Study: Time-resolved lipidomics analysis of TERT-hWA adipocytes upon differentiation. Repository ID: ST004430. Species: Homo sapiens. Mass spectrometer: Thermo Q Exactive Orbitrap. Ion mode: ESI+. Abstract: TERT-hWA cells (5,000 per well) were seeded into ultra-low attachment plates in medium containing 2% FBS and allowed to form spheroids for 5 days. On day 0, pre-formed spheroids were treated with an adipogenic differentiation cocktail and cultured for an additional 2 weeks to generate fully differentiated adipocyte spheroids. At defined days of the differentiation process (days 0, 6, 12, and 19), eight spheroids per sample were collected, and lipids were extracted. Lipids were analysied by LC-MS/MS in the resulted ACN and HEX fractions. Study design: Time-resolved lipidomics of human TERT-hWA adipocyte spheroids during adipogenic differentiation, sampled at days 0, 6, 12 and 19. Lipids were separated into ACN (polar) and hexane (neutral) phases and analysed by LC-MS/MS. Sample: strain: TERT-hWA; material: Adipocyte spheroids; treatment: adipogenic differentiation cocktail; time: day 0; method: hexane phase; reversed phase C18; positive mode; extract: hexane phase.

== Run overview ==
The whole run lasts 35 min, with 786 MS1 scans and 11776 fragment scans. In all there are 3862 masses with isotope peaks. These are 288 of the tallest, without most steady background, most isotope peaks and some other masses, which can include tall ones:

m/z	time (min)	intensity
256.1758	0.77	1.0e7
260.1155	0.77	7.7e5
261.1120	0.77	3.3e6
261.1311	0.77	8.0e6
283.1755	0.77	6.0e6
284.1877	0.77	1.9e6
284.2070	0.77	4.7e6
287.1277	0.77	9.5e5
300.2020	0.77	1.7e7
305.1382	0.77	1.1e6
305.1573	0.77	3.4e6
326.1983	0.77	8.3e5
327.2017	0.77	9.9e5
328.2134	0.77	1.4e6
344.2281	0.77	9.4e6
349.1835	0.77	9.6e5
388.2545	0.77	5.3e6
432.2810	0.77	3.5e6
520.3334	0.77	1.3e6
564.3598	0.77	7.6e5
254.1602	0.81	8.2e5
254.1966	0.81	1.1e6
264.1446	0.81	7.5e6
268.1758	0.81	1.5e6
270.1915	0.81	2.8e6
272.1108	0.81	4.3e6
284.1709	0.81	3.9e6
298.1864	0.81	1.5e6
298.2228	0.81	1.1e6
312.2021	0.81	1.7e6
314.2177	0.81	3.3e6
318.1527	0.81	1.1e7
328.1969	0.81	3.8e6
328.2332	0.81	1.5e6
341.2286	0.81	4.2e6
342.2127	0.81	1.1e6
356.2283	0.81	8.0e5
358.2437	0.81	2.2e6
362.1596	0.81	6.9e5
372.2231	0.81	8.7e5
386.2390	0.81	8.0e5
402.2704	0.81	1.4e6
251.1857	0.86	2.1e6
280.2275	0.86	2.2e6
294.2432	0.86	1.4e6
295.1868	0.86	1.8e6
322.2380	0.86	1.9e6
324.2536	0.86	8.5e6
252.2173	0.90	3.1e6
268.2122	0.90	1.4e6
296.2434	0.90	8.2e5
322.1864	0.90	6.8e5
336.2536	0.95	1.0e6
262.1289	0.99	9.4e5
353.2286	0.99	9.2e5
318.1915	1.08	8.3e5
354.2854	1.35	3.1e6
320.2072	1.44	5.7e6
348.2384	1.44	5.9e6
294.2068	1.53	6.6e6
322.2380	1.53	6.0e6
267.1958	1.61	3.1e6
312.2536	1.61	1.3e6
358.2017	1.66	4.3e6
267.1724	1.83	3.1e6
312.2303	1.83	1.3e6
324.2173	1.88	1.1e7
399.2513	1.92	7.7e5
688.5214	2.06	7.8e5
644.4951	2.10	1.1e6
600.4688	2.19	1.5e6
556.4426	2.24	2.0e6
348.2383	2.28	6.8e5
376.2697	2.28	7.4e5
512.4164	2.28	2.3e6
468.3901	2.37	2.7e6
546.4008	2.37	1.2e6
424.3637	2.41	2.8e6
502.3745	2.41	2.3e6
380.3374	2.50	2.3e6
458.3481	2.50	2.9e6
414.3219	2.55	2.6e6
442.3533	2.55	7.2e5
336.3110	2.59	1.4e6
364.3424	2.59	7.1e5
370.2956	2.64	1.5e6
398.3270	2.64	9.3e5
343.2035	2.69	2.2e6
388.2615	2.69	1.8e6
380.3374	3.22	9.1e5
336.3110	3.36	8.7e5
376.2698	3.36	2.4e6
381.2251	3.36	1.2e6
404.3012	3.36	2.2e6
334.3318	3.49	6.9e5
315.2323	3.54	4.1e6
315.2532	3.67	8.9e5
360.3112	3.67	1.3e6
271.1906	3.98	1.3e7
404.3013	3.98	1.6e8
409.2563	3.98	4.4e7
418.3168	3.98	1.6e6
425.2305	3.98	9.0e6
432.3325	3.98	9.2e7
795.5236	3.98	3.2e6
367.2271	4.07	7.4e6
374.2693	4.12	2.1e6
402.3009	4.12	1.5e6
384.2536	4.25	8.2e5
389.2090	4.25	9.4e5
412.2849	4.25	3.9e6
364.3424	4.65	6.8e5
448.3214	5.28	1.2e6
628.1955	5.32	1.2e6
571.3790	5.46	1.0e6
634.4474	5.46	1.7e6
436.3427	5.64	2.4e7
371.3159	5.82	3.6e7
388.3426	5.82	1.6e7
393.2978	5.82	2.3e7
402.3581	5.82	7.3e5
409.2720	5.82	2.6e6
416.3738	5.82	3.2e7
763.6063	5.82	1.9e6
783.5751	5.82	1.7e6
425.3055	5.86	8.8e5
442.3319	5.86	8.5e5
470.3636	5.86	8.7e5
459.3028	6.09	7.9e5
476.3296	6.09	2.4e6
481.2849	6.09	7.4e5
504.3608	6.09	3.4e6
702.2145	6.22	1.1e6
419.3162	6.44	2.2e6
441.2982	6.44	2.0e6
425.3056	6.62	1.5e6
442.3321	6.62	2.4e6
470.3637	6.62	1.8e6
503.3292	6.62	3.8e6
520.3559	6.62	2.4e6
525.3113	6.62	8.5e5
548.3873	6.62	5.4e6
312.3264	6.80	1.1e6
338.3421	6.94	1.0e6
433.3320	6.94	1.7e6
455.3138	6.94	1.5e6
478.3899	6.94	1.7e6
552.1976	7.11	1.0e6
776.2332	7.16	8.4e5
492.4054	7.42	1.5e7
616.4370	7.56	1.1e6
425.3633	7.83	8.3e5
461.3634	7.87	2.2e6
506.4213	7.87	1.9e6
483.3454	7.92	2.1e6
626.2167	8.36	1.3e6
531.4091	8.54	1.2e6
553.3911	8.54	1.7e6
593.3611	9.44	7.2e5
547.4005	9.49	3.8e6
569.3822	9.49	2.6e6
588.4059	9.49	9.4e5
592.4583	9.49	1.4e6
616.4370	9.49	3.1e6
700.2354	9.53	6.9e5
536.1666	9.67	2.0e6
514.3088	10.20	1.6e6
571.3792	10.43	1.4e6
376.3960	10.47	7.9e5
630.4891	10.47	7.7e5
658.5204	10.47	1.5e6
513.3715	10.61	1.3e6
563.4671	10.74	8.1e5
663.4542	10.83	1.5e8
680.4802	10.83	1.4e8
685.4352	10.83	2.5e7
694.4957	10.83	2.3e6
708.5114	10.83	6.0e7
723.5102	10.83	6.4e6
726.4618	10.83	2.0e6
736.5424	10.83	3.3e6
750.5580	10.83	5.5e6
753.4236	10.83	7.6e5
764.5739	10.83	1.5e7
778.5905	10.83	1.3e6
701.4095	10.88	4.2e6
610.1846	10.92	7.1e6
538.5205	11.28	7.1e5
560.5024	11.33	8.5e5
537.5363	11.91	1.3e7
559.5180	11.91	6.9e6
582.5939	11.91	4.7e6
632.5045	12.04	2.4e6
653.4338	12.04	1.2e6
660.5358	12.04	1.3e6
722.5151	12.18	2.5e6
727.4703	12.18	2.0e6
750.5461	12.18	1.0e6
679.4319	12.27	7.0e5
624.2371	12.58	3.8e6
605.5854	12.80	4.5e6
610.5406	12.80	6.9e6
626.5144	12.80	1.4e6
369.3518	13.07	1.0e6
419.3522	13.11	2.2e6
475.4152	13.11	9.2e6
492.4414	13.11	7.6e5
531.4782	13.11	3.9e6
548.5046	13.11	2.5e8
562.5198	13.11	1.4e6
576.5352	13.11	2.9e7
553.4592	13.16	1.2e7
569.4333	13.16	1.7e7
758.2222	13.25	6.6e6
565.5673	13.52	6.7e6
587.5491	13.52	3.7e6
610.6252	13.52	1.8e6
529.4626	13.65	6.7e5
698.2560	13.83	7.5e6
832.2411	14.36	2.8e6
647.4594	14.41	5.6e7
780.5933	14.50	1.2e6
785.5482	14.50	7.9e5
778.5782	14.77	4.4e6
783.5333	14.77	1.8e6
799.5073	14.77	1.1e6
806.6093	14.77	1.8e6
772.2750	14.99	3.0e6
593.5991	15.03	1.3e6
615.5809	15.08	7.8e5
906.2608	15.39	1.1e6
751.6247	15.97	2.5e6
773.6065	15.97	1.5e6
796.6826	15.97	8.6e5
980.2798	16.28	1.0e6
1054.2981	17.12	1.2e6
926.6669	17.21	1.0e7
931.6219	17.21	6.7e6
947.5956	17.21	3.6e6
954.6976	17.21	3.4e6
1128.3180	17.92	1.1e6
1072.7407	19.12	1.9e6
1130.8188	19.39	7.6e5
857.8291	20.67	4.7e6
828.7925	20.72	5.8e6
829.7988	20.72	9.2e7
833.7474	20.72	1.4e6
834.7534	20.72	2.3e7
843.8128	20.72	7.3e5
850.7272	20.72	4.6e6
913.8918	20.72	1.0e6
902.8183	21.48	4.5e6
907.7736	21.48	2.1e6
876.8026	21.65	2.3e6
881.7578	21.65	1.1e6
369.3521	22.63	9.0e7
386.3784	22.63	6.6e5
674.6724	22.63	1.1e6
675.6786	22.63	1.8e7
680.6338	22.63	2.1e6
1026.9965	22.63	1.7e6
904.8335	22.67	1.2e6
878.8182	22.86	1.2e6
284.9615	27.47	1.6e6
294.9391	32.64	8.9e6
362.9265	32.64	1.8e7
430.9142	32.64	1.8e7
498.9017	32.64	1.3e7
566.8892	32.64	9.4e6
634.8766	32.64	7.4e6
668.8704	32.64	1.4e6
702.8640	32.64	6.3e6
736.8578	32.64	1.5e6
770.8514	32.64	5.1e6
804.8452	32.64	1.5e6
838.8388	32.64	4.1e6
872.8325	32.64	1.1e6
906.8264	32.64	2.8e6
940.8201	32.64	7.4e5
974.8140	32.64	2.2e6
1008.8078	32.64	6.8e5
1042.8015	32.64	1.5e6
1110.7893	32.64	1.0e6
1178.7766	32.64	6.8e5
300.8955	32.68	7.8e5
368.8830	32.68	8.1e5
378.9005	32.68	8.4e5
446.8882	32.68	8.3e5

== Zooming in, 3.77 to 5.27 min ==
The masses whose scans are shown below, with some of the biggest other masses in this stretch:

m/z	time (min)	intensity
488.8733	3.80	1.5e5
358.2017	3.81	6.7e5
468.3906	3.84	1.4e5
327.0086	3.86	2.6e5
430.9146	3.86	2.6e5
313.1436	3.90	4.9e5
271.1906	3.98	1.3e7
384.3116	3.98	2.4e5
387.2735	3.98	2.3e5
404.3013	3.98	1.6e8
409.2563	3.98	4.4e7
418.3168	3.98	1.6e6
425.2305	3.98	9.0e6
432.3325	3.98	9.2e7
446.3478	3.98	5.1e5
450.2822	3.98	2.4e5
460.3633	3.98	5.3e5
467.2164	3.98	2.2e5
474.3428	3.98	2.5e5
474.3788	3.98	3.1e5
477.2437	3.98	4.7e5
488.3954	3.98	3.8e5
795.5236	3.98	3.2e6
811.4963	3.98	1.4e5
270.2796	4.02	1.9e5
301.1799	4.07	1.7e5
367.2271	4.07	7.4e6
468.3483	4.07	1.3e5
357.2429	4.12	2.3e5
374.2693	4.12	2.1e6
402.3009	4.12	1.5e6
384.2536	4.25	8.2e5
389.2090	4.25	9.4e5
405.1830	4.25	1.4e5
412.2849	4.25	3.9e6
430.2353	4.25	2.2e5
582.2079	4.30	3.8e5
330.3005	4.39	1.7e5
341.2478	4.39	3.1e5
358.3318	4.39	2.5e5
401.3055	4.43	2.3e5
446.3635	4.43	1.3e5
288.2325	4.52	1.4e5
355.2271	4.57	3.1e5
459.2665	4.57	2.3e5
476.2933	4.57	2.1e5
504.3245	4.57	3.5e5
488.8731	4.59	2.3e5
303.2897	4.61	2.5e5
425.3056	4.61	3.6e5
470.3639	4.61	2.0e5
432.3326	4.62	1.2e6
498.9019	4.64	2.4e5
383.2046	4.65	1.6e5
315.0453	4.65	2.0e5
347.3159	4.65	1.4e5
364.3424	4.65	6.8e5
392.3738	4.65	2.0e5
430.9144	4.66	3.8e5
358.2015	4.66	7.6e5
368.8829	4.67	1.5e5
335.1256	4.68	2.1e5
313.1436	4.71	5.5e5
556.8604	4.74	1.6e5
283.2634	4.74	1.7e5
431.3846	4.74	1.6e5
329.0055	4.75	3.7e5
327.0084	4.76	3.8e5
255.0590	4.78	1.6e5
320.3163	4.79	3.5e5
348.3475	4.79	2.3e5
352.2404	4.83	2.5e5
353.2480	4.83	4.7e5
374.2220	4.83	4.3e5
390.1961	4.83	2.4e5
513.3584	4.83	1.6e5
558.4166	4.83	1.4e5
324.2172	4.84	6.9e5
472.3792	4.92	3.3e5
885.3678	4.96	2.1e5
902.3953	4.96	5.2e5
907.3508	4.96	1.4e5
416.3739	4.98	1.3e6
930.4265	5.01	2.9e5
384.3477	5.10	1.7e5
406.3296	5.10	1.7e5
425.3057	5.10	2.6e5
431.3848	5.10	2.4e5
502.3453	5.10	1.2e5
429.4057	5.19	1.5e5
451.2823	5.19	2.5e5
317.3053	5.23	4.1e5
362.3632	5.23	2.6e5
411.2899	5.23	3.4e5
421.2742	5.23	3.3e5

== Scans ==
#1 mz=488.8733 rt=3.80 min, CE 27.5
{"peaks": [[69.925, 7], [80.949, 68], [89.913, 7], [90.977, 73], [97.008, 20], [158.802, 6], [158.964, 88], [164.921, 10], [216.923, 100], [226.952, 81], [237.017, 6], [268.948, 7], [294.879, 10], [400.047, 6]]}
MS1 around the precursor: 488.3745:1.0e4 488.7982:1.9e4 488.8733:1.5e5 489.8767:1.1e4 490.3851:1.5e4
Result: Reads as inorganic or metal-containing ion. (p = 0.80)

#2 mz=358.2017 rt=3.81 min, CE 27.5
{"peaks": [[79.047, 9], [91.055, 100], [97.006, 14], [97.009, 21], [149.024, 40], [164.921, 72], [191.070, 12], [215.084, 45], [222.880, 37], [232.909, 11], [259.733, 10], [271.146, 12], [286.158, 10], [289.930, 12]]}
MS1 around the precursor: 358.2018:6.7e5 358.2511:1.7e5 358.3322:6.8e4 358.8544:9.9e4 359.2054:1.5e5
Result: Best ion formula, uncertain: C21H28NO4+. The call may need more than this one scan.

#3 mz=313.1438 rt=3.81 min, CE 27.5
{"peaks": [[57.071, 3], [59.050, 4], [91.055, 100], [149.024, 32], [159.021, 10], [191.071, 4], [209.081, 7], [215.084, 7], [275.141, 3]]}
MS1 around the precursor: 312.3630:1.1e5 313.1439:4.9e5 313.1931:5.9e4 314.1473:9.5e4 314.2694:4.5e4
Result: Fragments: 149.024 C8H5O3+, 91.055 C7H7+. Composition C19H21O4+; not identified further. (p = 1.00) Likely class: Benzene and substituted derivatives. Possibly formed in the source.

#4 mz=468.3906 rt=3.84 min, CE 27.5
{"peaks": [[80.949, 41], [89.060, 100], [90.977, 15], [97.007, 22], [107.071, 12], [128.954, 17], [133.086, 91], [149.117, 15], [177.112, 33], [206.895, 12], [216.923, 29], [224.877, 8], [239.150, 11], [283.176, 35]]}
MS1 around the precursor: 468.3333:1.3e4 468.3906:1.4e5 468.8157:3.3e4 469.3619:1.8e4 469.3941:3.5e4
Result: C24H54NO7+; most likely C24H50O7 as [M+NH4]+. No structure assigned. (p = 0.80).
Possible structures for C24H50O7 [M+NH4]+ (probability):
  0.20 Hexaethylene glycol monododecyl ether, CCCCCCCCCCCCOCCOCCOCCOCCOCCOCCO
  0.80 other

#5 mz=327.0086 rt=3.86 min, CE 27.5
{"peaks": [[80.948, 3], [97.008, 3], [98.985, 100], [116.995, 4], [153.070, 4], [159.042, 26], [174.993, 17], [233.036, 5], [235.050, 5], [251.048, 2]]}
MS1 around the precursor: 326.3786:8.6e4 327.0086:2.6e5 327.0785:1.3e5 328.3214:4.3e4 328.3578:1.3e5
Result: Best ion formula, uncertain: C9H19Cl3O4P+.

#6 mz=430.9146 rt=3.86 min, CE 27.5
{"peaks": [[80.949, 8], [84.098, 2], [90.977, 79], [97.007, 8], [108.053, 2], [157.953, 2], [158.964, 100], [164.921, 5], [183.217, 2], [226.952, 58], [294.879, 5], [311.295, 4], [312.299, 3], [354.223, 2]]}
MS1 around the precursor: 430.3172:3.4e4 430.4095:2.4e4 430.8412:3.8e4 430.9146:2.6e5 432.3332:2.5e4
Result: Reads as salt cluster ion. (p = 0.84)

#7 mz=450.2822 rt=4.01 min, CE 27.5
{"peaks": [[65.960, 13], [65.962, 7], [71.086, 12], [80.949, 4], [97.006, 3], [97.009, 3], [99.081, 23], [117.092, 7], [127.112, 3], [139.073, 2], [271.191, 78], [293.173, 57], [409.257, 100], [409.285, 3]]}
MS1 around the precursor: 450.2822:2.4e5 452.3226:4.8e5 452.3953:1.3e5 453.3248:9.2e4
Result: Composition C23H41NNaO6+; not identified further. Another ion of the same compound would help confirm this. (p = 0.95)

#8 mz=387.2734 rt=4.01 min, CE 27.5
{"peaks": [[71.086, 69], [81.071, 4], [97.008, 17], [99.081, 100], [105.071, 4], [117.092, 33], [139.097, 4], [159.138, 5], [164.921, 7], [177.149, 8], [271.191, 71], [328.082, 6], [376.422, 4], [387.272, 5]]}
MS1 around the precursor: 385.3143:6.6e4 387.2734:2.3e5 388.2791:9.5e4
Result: Assigned product ions: 271.191 C15H27O4+, 117.092 C6H13O2+, 99.081 C6H11O+, 71.086 C5H11+. C21H39O6+; most likely C21H38O6 as [M+H]+. No structure assigned. (p = 0.99)

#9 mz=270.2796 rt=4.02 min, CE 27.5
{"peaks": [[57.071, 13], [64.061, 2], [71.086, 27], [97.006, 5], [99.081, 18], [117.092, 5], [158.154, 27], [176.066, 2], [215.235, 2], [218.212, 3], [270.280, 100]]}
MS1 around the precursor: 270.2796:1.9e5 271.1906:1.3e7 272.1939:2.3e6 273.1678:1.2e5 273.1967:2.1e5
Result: Assigned ions: 158.154 C9H20NO+, 99.081 C6H11O+, 71.086 C5H11+, 57.071 C4H9+. C17H36NO+; most likely C17H35NO as [M+H]+. No structure assigned. (p = 0.93).
Possible structures for C17H35NO [M+H]+ (probability):
  0.28 N,N-bis(2-ethylhexyl)formamide, CCCCC(CC)CN(C=O)CC(CC)CCCC
  0.06 N,N-dioctylformamide, CCCCCCCCN(C=O)CCCCCCCC
  0.04 N-octylnonanamide, CCCCCCCCNC(=O)CCCCCCCC
  0.62 other

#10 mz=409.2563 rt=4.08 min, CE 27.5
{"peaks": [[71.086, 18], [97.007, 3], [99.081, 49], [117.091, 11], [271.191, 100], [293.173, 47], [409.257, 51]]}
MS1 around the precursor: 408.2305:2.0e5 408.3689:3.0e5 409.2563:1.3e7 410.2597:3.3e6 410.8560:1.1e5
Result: Appears at about the same time as scan 8, and the two masses fit one molecule, C21H38O6, as [M+H]+ there and [M+Na]+ here. Likely Tricaproin (C6:0), CCCCCC(=O)OCC(COC(=O)CCCCC)OC(=O)CCCCC (C21H38O6, [M+Na]+). (p = 0.71).
Possible structures for C21H38O6 [M+Na]+ (probability):
  0.71 Tricaproin (C6:0), CCCCCC(=O)OCC(COC(=O)CCCCC)OC(=O)CCCCC
  0.04 2,3-bis(2-methylpentanoyloxy)propyl 2-methylpentanoate, CCCC(C)C(=O)OCC(COC(=O)C(C)CCC)OC(=O)C(C)CCC
  0.04 2,3-bis(2-ethylbutanoyloxy)propyl 2-ethylbutanoate, CCC(CC)C(=O)OCC(COC(=O)C(CC)CC)OC(=O)C(CC)CC
  0.21 other

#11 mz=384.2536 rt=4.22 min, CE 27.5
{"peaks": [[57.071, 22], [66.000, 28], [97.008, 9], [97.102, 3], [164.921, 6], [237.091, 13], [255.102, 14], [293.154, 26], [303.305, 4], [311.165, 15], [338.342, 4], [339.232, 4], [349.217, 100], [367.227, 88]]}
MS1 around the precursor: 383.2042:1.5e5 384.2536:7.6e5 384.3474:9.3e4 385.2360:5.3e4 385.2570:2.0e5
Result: Peaks explained: 367.227 C24H31O3+, 349.217 C24H29O2+, 311.165 C20H23O3+, 255.102 C16H15O3+, 57.071 C4H9+. C24H34NO3+; most likely C24H30O3 as [M+NH4]+. No structure assigned. (p = 0.98)

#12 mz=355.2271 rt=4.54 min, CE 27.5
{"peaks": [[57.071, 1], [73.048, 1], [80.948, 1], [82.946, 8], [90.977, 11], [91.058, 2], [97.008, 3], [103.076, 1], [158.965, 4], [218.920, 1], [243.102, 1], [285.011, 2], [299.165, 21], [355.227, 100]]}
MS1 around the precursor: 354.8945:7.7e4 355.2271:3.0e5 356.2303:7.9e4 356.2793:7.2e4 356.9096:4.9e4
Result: Losses from the precursor: C4H8 to 299.165. Small ions: 103.076 C5H11O2+. No formula scored well. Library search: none.

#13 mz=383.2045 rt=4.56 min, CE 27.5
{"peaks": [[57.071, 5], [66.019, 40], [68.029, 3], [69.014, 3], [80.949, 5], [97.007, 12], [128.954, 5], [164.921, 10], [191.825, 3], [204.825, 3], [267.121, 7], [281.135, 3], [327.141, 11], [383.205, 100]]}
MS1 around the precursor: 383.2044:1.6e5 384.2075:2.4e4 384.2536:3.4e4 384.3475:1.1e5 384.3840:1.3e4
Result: Losses from the precursor: C4H8 to 327.141. Composition C18H32NaO7+; not identified further. This scan alone may not settle the call.

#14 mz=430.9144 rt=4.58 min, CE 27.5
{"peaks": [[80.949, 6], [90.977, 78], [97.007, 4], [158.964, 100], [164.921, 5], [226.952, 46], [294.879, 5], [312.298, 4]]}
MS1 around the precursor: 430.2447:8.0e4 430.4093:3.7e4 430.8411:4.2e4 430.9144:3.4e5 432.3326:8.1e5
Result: Reads as salt cluster ion. (p = 0.84)

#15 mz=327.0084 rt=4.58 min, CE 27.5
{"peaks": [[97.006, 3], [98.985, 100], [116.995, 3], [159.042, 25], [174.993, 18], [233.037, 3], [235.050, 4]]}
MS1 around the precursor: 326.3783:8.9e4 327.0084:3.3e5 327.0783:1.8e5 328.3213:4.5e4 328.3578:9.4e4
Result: Best ion formula, uncertain: C9H19Cl3O4P+.

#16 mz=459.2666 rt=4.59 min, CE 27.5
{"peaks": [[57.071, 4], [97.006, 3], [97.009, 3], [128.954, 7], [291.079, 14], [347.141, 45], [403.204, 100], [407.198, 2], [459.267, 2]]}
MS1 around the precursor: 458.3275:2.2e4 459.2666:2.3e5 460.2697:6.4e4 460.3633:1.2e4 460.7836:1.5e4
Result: Losses from the precursor: C4H8 to 403.204. Fragments: 403.204 C23H32O4P+, 347.141 C19H24O4P+, 291.079 C15H16O4P+. Best ion formula, uncertain: C27H40O4P+. (p = 0.54)

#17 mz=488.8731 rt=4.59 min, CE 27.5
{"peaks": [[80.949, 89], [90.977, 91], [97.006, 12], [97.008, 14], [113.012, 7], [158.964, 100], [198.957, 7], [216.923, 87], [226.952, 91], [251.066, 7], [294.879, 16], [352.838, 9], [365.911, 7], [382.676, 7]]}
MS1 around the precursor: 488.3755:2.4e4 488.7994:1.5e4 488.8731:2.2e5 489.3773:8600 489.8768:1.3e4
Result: Reads as inorganic or metal-containing ion. (p = 0.80)

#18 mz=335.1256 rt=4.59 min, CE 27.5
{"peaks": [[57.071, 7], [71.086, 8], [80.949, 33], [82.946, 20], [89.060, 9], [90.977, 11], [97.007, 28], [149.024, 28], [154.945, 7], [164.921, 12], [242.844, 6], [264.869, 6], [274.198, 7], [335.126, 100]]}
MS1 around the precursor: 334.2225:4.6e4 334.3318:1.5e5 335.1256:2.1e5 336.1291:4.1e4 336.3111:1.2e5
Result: Composition C19H20NaO4+; not identified further. Another ion of the same compound would help confirm this.

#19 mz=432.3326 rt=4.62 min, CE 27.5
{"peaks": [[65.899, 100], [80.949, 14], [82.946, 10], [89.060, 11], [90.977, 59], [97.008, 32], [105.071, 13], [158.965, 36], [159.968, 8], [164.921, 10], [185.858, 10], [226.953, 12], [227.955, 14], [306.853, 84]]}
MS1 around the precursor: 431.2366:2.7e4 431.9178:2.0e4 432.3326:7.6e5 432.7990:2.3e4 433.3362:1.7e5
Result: Best ion formula, uncertain: C23H46NO6+. The call may need more than this one scan. Some main peaks are unassigned, so the spectrum may be mixed.

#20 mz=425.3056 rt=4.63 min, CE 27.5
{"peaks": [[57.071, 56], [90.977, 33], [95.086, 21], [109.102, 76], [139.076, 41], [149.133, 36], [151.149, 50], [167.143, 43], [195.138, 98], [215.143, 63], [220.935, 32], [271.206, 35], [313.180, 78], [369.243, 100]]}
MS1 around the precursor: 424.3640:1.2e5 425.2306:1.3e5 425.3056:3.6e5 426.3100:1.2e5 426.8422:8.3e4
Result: Losses from the precursor: C4H8 to 369.243. C28H41O3+; most likely C28H40O3 as [M+H]+. No structure assigned. (p = 0.87)

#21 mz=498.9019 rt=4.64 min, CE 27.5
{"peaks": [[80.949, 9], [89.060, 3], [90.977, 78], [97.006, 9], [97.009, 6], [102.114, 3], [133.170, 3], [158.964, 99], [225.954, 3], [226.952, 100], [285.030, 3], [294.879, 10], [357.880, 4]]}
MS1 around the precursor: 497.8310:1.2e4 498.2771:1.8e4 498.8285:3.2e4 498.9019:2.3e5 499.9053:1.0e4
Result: Reads as salt cluster ion. (p = 0.96)

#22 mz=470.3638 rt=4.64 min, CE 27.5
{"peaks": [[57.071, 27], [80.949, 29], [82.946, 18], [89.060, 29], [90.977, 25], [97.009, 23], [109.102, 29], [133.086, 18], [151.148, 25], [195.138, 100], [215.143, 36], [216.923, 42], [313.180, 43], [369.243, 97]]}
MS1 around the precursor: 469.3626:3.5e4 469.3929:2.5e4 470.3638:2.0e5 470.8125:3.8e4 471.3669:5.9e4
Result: Fragment formulas: 369.243 C24H33O3+, 313.180 C20H25O3+, 215.143 C15H19O+, 195.138 C12H19O2+. Best ion formula, uncertain: C30H48NO3+. (p = 0.51)

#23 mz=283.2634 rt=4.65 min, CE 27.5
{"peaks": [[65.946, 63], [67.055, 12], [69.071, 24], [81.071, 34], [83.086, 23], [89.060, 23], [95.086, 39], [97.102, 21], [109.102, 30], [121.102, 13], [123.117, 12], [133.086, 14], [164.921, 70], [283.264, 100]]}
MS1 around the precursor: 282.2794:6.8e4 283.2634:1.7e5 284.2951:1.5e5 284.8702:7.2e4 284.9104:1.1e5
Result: Assigned product ions: 109.102 C8H13+, 97.102 C7H13+, 95.086 C7H11+, 83.086 C6H11+, 81.071 C6H9+, 69.071 C5H9+. C18H35O2+; most likely C18H34O2 as [M+H]+. No structure assigned. (p = 0.90)

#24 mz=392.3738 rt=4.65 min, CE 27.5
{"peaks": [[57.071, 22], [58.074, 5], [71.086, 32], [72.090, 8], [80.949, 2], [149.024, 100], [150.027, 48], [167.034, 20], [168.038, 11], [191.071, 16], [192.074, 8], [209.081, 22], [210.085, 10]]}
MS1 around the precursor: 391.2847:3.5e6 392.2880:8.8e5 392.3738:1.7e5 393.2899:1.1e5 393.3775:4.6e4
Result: Fragment formulas: 71.086 C5H11+, 57.071 C4H9+. Best ion formula, uncertain: C22H50NO4+. The spectrum may be mixed.

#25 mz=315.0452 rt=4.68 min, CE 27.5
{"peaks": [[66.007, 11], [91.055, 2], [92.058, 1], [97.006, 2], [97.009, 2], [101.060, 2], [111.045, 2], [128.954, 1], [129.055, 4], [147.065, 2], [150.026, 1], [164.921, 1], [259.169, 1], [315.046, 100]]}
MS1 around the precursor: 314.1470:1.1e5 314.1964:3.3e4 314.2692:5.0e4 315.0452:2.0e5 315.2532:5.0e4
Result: Small ions: 129.055 C6H9O3+, 111.045 C6H7O2+, 101.060 C5H9O2+, 91.055 C7H7+. No formula scored well. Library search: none.

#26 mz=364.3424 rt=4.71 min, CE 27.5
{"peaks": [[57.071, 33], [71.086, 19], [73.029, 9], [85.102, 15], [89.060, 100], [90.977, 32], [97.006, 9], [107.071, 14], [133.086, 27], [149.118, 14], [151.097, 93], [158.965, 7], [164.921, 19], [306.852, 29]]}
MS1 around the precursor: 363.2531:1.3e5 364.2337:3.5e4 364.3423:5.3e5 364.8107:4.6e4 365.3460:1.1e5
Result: Tentatively 2-[2-(2-tetradecoxyethoxy)ethoxy]ethanol, CCCCCCCCCCCCCCOCCOCCOCCO or a related isomer (C20H42O4, [M+NH4]+). (p = 0.60)

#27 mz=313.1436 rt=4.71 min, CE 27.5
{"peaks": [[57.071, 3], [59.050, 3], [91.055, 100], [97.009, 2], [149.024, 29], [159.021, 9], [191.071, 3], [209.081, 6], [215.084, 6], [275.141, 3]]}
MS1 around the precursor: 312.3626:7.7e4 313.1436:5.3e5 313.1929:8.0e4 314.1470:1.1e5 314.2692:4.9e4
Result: Likely Benzyl butyl phthalate, CCCCOC(=O)c1ccccc1C(=O)OCc1ccccc1 or a close isomer (C19H20O4, [M+H]+). (p = 0.83) Likely class: Benzene and substituted derivatives.

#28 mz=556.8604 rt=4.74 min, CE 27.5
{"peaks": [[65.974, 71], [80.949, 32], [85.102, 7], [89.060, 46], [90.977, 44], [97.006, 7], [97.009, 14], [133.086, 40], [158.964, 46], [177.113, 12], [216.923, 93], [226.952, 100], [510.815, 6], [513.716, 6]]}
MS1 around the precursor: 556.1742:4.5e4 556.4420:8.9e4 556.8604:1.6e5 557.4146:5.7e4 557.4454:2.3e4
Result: Reads as inorganic or metal-containing ion. (p = 0.80)

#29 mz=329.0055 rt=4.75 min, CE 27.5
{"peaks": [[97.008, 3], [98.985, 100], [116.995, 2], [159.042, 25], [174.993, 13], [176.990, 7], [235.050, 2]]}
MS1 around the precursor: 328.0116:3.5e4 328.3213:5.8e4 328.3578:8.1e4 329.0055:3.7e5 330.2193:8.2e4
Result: Best ion formula, uncertain: C9H19Cl3O4P+. What was isolated is the M+2 isotope of that ion.

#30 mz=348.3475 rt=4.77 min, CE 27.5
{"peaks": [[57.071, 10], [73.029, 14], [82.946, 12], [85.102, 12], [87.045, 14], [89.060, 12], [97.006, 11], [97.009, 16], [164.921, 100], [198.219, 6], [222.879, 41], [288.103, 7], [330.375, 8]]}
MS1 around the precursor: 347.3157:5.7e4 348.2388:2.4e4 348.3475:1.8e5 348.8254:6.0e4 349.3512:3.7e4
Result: Small ions: 89.060 C4H9O2+, 87.045 C4H7O2+, 85.102 C6H13+. No formula scored well. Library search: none.

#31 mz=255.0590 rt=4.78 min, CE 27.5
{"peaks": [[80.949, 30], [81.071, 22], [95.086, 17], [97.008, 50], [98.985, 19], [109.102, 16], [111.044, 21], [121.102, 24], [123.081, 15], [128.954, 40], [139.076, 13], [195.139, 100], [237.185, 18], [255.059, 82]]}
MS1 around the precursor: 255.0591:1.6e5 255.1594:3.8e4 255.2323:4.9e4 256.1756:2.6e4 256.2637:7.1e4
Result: No formula scored well. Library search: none.

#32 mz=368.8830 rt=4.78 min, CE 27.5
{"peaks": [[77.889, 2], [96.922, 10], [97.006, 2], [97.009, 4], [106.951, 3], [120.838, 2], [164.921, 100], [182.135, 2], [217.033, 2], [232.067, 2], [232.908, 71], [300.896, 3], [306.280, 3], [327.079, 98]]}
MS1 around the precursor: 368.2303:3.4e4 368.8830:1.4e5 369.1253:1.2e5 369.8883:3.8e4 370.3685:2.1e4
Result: Reads as inorganic or metal-containing ion. (p = 0.80) The spectrum may be mixed.

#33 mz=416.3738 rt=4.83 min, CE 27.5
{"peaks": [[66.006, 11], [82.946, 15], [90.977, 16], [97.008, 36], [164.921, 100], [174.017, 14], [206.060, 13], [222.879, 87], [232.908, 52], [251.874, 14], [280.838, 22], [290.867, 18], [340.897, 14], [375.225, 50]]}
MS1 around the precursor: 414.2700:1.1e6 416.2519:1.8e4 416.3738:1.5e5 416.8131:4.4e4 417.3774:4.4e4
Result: Best ion formula, uncertain: C24H50NO4+. This scan alone may not settle the call. Some main peaks are unassigned, so the spectrum may be mixed.

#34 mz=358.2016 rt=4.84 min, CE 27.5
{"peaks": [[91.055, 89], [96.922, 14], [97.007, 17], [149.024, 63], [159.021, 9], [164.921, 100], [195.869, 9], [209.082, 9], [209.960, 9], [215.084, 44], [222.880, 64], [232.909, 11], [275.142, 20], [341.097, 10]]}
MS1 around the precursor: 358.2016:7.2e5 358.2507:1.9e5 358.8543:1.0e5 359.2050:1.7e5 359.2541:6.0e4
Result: Best ion formula, uncertain: C21H28NO4+. The call may need more than this one scan. Some main peaks are unassigned, so the spectrum may be mixed.

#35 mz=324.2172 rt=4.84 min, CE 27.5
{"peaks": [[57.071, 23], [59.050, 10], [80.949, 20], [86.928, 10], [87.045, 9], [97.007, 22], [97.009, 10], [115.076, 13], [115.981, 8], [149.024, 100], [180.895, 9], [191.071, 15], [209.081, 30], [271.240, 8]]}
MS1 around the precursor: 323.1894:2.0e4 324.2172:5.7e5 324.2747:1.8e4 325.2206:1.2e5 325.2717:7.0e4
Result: Composition C18H30NO4+; not identified further. This scan alone may not settle the call. (p = 0.93)

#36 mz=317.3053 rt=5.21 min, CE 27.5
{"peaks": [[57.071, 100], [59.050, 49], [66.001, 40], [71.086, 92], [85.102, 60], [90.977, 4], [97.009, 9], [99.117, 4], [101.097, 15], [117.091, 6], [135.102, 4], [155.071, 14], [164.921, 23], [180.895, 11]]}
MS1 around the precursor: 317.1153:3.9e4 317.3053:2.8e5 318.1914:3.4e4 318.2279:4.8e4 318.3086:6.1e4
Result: C19H41O3+; most likely C19H40O3 as [M+H]+. No structure assigned. (p = 0.97) Likely class: Organooxygen compounds.

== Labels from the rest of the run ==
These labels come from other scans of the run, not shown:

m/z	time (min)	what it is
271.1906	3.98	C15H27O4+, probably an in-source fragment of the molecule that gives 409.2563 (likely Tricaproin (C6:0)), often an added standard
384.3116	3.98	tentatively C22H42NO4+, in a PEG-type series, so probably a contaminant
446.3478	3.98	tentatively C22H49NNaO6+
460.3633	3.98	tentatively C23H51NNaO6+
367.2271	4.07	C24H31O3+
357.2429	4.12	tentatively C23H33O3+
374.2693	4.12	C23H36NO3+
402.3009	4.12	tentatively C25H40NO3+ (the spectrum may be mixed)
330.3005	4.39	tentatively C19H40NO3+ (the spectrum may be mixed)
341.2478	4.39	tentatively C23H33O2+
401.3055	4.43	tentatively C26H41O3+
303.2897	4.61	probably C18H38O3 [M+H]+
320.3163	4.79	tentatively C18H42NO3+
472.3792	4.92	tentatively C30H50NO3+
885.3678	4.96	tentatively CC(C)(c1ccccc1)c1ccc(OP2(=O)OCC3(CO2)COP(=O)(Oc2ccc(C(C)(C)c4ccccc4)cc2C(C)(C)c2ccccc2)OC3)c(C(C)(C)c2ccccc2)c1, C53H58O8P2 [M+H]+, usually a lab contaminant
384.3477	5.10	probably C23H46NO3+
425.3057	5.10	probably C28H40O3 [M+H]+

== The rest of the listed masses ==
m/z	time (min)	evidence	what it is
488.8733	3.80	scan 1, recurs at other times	probably an inorganic or metal-containing ion (perhaps background, or a peak's tail)
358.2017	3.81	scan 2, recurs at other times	tentatively C21H28NO4+ (perhaps background, or a peak's tail)
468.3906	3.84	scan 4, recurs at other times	probably C24H50O7 [M+NH4]+ (perhaps background, or a peak's tail)
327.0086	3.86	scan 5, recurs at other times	tentatively C9H19Cl3O4P+ (perhaps background, or a peak's tail)
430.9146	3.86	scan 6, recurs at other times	probably a salt cluster ion (perhaps background, or a peak's tail)
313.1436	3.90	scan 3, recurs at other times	C19H21O4+ (perhaps background, or a peak's tail)
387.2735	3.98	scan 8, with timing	probably [M+H]+ of the molecule that gives 409.2563 (likely Tricaproin (C6:0)), often an added standard
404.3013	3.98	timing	probably [M+NH4]+ of the molecule that gives 409.2563 (likely Tricaproin (C6:0)), often an added standard
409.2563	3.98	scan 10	likely Tricaproin (C6:0), C21H38O6 [M+Na]+, often an added standard
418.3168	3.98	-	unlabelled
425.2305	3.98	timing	probably [M+K]+ of the molecule that gives 409.2563 (likely Tricaproin (C6:0)), often an added standard
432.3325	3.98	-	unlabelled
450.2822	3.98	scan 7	probably C23H41NNaO6+
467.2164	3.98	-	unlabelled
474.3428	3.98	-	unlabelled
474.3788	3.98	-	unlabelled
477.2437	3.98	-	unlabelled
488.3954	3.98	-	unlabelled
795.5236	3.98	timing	probably [2M+Na]+ of the molecule that gives 409.2563 (likely Tricaproin (C6:0)), often an added standard
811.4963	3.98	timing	probably [2M+K]+ of the molecule that gives 409.2563 (likely Tricaproin (C6:0)), often an added standard
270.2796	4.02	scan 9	probably C17H35NO [M+H]+
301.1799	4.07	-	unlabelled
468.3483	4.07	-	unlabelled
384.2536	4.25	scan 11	probably C24H30O3 [M+NH4]+
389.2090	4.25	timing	probably [M+Na]+ of the molecule that gives 384.2536 (C24H30O3)
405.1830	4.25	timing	probably [M+K]+ of the molecule that gives 384.2536 (C24H30O3)
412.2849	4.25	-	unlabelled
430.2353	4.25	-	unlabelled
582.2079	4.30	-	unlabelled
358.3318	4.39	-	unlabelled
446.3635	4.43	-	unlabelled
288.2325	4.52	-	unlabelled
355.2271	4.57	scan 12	unlabelled
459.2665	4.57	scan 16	tentatively C27H40O4P+
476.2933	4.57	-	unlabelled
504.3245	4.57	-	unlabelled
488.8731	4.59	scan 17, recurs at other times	probably an inorganic or metal-containing ion (perhaps background, or a peak's tail)
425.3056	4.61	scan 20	probably C28H40O3 [M+H]+
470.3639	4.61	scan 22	tentatively C30H48NO3+
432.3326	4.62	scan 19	tentatively C23H46NO6+ (the spectrum may be mixed)
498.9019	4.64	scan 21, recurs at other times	probably a salt cluster ion (perhaps background, or a peak's tail)
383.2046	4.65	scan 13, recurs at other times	probably C18H32NaO7+ (perhaps background, or a peak's tail)
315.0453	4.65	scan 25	unlabelled
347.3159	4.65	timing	probably [M+H]+ of the molecule that gives 364.3424 (tentatively 2-[2-(2-tetradecoxyethoxy)ethoxy]ethanol or an isomer), usually a lab contaminant
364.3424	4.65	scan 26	tentatively 2-[2-(2-tetradecoxyethoxy)ethoxy]ethanol or an isomer, C20H42O4 [M+NH4]+, usually a lab contaminant
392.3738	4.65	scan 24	tentatively C22H50NO4+ (the spectrum may be mixed)
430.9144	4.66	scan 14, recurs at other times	probably a salt cluster ion (perhaps background, or a peak's tail)
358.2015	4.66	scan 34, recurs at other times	tentatively C21H28NO4+ (the spectrum may be mixed) (perhaps background, or a peak's tail)
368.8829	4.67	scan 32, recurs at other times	probably an inorganic or metal-containing ion (perhaps background, or a peak's tail)
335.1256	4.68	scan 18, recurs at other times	probably C19H20NaO4+ (perhaps background, or a peak's tail)
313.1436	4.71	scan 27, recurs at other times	likely Benzyl butyl phthalate or an isomer, C19H20O4 [M+H]+, usually a lab contaminant (perhaps background, or a peak's tail)
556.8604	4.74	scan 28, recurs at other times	probably an inorganic or metal-containing ion (perhaps background, or a peak's tail)
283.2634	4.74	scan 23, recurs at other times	probably C18H34O2 [M+H]+ (perhaps background, or a peak's tail)
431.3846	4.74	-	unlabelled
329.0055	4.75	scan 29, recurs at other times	perhaps an isotope peak of C9H19Cl3O4P+ (perhaps background, or a peak's tail)
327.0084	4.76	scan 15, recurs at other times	tentatively C9H19Cl3O4P+ (perhaps background, or a peak's tail)
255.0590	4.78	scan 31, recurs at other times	unlabelled (perhaps background, or a peak's tail)
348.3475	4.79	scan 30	unlabelled
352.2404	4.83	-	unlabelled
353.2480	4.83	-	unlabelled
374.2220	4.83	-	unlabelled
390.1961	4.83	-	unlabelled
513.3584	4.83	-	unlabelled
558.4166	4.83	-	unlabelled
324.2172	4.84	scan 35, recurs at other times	probably C18H30NO4+ (perhaps background, or a peak's tail)
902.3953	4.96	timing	probably [M+NH4]+ of the molecule that gives 885.3678 (C53H58O8P2), usually a lab contaminant
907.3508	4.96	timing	probably [M+Na]+ of the molecule that gives 885.3678 (C53H58O8P2), usually a lab contaminant
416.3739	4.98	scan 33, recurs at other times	tentatively C24H50NO4+ (the spectrum may be mixed) (perhaps background, or a peak's tail)
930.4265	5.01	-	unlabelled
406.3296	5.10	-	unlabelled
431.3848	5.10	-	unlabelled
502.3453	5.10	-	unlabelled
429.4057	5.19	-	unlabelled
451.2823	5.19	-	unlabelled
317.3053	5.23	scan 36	probably C19H40O3 [M+H]+
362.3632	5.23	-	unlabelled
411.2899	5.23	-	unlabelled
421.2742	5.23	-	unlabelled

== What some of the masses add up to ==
- At 3.98 min, 7 masses probably come from one molecule, likely Tricaproin (C6:0) (C21H38O6), often an added standard: 409.2563 [M+Na]+, 387.2735 [M+H]+, 404.3013 [M+NH4]+, 425.2305 [M+K]+, 795.5236 [2M+Na]+, 811.4963 [2M+K]+ and 271.1906 fragment.
- At 4.25 min, 3 masses probably come from one molecule, C24H30O3: 384.2536 [M+NH4]+, 389.2090 [M+Na]+ and 405.1830 [M+K]+.
- At 4.65 min, 2 masses probably come from one molecule, tentatively 2-[2-(2-tetradecoxyethoxy)ethoxy]ethanol or an isomer (C20H42O4), usually a lab contaminant: 364.3424 [M+NH4]+ and 347.3159 [M+H]+.
- At 4.96 min, 3 masses probably come from one molecule, tentatively CC(C)(c1ccccc1)c1ccc(OP2(=O)OCC3(CO2)COP(=O)(Oc2ccc(C(C)(C)c4ccccc4)cc2C(C)(C)c2ccccc2)OC3)c(C(C)(C)c2ccccc2)c1 (C53H58O8P2), usually a lab contaminant: 885.3678 [M+H]+, 907.3508 [M+Na]+ and 902.3953 [M+NH4]+.